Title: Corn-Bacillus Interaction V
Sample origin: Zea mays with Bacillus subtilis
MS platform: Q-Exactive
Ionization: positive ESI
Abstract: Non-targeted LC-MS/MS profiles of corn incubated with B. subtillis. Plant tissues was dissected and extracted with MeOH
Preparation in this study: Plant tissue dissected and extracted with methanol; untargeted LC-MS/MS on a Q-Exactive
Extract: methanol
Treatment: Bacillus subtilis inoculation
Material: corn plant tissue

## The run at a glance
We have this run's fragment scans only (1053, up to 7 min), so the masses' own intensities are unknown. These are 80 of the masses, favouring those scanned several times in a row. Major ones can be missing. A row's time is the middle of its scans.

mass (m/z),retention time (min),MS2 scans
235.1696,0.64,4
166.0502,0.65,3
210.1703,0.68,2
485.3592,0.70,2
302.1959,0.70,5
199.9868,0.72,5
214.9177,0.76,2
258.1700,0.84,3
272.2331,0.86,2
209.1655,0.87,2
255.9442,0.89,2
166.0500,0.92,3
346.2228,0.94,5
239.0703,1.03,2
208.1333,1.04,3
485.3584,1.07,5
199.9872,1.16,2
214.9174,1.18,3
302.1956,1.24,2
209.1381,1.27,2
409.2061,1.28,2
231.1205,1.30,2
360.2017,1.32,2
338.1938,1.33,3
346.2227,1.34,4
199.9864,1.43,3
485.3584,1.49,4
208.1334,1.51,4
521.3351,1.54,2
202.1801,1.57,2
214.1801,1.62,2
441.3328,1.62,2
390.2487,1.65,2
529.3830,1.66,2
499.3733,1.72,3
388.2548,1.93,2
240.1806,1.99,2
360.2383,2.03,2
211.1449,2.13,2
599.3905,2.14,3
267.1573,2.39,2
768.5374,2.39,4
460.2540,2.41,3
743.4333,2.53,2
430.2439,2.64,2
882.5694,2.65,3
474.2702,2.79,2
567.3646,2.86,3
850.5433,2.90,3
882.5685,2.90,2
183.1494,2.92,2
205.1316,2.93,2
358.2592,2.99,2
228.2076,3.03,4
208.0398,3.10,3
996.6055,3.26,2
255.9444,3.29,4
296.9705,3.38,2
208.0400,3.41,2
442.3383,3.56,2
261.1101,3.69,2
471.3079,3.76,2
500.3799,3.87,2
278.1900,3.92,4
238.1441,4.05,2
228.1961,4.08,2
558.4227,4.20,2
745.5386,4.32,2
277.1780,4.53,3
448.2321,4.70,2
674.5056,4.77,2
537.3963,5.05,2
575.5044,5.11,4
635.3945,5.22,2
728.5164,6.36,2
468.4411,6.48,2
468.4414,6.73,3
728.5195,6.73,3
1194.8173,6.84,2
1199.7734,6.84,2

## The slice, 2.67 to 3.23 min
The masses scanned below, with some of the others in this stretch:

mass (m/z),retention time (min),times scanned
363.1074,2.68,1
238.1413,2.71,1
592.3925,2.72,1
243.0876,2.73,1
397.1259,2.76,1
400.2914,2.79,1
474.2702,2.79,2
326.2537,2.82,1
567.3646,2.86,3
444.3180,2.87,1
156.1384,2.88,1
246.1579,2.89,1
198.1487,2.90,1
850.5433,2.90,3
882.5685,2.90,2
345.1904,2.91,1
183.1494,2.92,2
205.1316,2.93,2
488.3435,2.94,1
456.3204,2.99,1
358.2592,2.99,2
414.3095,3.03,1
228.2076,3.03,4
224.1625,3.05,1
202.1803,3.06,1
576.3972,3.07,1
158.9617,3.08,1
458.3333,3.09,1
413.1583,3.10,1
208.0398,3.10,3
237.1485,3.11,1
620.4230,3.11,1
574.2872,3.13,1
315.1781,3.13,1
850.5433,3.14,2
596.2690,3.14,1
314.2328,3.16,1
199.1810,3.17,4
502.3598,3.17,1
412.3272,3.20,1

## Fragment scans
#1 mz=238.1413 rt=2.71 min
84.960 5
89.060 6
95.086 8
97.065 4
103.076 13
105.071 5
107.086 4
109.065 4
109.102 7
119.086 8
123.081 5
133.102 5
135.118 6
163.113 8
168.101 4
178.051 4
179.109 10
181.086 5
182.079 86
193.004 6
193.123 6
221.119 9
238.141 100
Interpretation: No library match. No formula scored well. Neutral losses: C4H8 to 182.079. Low-mass fragments fit 103.076 C5H11O2+, 97.065 C6H9O+, 95.086 C7H11+, 89.060 C4H9O2+.

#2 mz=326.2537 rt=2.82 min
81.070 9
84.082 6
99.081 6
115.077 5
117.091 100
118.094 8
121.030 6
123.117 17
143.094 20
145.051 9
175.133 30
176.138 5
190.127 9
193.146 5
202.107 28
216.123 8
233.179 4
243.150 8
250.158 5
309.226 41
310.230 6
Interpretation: Composition C15H36NO6+; not identified further. (p = 0.99). Class: Organooxygen compounds.
Peaks:
- 81.070 C6H9+
- 99.081 C6H11O+
- 117.091 C6H13O2+
- 175.133 C9H19O3+
- 309.226 C15H33O6+ (loss of NH3)

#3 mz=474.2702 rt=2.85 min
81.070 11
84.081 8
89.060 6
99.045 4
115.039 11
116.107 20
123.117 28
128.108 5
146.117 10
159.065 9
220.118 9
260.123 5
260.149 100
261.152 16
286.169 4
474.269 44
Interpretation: C23H40NO9+; most likely C23H39NO9 as [M+H]+. No structure assigned. (p = 0.91). Class: Carboxylic acids and derivatives.
Possible structures for C23H39NO9 [M+H]+ (probability):
- 22% COC(=O)CCC(=O)OCCOCCN1C(C)(C)CC(OC(=O)CCC(=O)OC)CC1(C)C (in silico)
- 78% not listed
Peaks:
- 81.070 C6H9+
- 84.081 C5H10N+
- 89.060 C4H9O2+
- 115.039 C5H7O3+
- 116.107 C6H14NO+
- 146.117 C7H16NO2+
- 159.065 C7H11O4+
- 220.118 C9H18NO5+
- 260.149 C12H22NO5+
- 474.269 C23H40NO9+ precursor

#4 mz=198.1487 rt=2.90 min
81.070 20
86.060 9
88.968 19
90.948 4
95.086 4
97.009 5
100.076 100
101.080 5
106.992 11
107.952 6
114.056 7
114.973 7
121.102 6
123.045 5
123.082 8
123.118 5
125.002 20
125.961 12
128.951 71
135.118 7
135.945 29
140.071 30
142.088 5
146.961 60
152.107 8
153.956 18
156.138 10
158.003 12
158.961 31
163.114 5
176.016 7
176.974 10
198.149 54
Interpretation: C11H20NO2+; most likely C11H19NO2 as [M+H]+. No structure assigned. Much of the strong signal is not assigned to this ion.

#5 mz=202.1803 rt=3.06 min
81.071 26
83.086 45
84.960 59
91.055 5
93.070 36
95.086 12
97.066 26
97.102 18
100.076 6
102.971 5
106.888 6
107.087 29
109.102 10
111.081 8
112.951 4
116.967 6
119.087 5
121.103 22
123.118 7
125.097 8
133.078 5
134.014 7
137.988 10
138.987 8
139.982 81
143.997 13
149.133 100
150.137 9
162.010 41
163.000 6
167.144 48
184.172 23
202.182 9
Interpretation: Best ion formula, uncertain: C11H24NO2+. This spectrum alone may not be enough to confirm it. (p = 0.75).
Peaks:
- 81.071 C6H9+
- 83.086 C6H11+
- 91.055 C7H7+
- 93.070 C7H9+
- 95.086 C7H11+
- 97.066 C6H9O+
- 97.102 C7H13+
- 100.076 C5H10NO+
- 109.102 C8H13+
- 111.081 C7H11O+
- 149.133 C11H17+ (loss of 2 H2O + NH3)
- 167.144 C11H19O+ (loss of H2O + NH3)
- 202.182 C11H24NO2+ precursor

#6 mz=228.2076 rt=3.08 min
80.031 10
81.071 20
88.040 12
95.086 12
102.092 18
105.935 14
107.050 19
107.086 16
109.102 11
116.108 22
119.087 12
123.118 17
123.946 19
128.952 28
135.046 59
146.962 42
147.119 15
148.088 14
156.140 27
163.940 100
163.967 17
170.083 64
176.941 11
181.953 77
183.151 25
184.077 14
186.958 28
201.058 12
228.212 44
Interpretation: Best ion formula, uncertain: C12H26N3O+. A better scan would help confirm this.

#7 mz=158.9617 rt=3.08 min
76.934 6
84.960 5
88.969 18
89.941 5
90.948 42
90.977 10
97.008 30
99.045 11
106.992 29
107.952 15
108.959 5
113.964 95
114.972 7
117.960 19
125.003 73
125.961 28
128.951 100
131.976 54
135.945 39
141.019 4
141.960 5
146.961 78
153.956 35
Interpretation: Reads as salt cluster ion. (p = 0.80)

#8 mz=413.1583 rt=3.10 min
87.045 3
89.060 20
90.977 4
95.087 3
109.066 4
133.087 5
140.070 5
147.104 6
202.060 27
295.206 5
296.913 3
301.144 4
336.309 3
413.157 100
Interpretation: Best ion formula, uncertain: C21H26NaO7+. A better scan would help confirm this. (p = 0.69).
Possible structures for C21H26O7 [M+Na]+ (probability):
- 17% CC=Cc1cc(O)c(OC(C)C(O)c2cc(OC)c(O)c(OC)c2)c(OC)c1
- 83% not listed
Peaks:
- 89.060 C4H9O2+
- 202.060 C10H11NaO3+•
- 301.144 C18H21O4+
- 413.157 C21H26NaO7+ precursor

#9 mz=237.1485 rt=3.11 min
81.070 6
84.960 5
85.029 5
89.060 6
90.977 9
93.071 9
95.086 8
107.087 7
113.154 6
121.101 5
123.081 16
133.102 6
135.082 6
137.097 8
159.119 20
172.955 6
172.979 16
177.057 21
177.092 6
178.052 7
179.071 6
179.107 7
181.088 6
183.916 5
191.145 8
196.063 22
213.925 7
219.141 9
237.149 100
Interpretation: C14H21O3+; most likely C14H20O3 as [M+H]+. No structure assigned.

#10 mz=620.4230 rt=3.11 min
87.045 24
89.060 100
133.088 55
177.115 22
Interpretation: Best ion formula, uncertain: C28H62NO13+. (p = 0.51).
Peaks:
- 87.045 C4H7O2+
- 89.060 C4H9O2+
- 177.115 C11H15NO+•

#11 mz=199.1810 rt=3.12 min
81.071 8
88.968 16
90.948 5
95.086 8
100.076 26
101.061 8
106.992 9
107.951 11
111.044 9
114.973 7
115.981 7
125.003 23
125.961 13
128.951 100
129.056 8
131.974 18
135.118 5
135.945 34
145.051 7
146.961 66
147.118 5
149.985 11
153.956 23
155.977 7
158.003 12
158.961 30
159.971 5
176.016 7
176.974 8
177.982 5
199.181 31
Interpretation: Best ion formula, uncertain: C11H23N2O+. This spectrum alone may not be enough to confirm it. Much of the strong signal is not assigned to this ion.

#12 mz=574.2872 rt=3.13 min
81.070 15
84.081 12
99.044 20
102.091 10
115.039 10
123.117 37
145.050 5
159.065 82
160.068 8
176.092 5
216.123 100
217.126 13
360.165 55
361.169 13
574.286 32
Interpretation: Best ion formula, uncertain: C27H44NO12+. (p = 0.78).
Peaks:
- 81.070 C6H9+
- 84.081 C5H10N+
- 99.044 C5H7O2+
- 102.091 C5H12NO+
- 115.039 C5H7O3+
- 145.050 C6H9O4+
- 159.065 C7H11O4+
- 176.092 C7H14NO4+
- 216.123 C10H18NO4+
- 360.165 C16H26NO8+
- 574.286 C27H44NO12+ precursor

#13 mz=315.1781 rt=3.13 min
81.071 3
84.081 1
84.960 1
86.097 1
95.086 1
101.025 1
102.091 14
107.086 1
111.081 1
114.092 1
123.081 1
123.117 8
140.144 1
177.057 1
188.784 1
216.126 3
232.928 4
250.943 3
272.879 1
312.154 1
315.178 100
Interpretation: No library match. No formula scored well. Low-mass fragments fit 102.091 C5H12NO+, 95.086 C7H11+, 86.097 C5H12N+, 84.081 C5H10N+.

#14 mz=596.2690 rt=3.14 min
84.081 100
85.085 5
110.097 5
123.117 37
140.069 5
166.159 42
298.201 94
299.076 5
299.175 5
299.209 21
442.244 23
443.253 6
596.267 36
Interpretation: Best ion formula, uncertain: C27H43NNaO12+. Another ion of the same compound would help confirm this. (p = 0.76).
Peaks:
- 84.081 C5H10N+
- 110.097 C7H12N+
- 166.159 C11H20N+
- 298.201 C16H28NO4+
- 299.076 C13H15O8+
- 442.244 C22H36NO8+
- 596.267 C27H43NNaO12+ precursor

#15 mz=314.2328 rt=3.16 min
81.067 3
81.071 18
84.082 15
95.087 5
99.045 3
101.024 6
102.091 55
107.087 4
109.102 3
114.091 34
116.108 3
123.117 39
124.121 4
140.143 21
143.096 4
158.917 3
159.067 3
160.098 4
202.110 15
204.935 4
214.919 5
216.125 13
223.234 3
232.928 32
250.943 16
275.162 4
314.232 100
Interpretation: Composition C17H32NO4+; not identified further. (p = 0.97).
Peaks:
- 81.071 C6H9+
- 84.082 C5H10N+
- 99.045 C5H7O2+
- 101.024 C4H5O3+
- 102.091 C5H12NO+
- 109.102 C8H13+
- 114.091 C6H12NO+
- 140.143 C9H18N+
- 314.232 C17H32NO4+ precursor

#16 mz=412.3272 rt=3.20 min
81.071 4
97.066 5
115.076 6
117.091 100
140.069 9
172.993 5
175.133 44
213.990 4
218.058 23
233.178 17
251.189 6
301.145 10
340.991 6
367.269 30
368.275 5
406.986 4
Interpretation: Best ion formula, uncertain: C20H46NO7+. (p = 0.59).
Possible structures for C20H42O7 [M+NH4]+ (probability):
- 32% CCOCC(C)OCC(C)OCC(C)OCC(C)OCC(C)OCC(C)O
- 15% CCOC(C)COC(C)COC(C)COC(C)COC(C)COC(C)CO
- 53% not listed
Peaks:
- 81.071 C6H9+
- 97.066 C6H9O+
- 117.091 C6H13O2+
- 175.133 C9H19O3+
- 367.269 C18H39O7+ (loss of C2H7N)

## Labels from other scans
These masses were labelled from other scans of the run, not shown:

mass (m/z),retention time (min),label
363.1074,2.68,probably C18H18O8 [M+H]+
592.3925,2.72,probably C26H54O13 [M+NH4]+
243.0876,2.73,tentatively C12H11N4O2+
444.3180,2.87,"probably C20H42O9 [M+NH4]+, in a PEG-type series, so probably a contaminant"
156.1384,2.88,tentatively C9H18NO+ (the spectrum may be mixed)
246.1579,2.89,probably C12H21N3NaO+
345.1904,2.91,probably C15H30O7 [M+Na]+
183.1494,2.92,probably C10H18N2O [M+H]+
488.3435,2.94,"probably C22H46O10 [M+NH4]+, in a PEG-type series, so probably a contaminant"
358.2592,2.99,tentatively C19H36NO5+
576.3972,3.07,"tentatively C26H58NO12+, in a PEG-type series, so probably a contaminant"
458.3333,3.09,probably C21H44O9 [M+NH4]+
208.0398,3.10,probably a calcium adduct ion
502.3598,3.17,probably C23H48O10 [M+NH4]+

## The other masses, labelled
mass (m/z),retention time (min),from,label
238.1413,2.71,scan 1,unknown
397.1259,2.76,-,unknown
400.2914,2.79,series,"likely an ethoxylated polymer, one of a series 44.026 Da apart in neutral mass"
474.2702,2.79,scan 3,probably C23H39NO9 [M+H]+
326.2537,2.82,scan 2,C15H36NO6+
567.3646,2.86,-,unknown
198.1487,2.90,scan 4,probably C11H19NO2 [M+H]+ (the spectrum may be mixed)
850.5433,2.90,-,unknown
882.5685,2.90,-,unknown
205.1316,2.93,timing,probably [M+Na]+ of the molecule that gives 183.1494 (C10H18N2O)
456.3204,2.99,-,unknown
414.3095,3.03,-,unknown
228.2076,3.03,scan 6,tentatively C12H26N3O+
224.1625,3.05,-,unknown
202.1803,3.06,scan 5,tentatively C11H24NO2+
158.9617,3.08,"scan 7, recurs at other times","probably a salt cluster ion (perhaps background, or a peak's tail)"
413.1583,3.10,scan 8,tentatively C21H26NaO7+
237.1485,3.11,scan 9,probably C14H20O3 [M+H]+
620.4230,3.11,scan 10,"tentatively C28H62NO13+, in a PEG-type series, so probably a contaminant"
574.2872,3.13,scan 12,tentatively C27H44NO12+
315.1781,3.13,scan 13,unknown
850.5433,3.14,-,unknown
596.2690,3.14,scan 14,tentatively C27H43NNaO12+
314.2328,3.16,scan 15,C17H32NO4+
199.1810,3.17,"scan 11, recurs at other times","tentatively C11H23N2O+ (the spectrum may be mixed) (perhaps background, or a peak's tail)"
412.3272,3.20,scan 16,tentatively C20H46NO7+

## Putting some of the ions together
- At 2.92 min, 2 masses probably come from one molecule, C10H18N2O: 183.1494 [M+H]+ and 205.1316 [M+Na]+.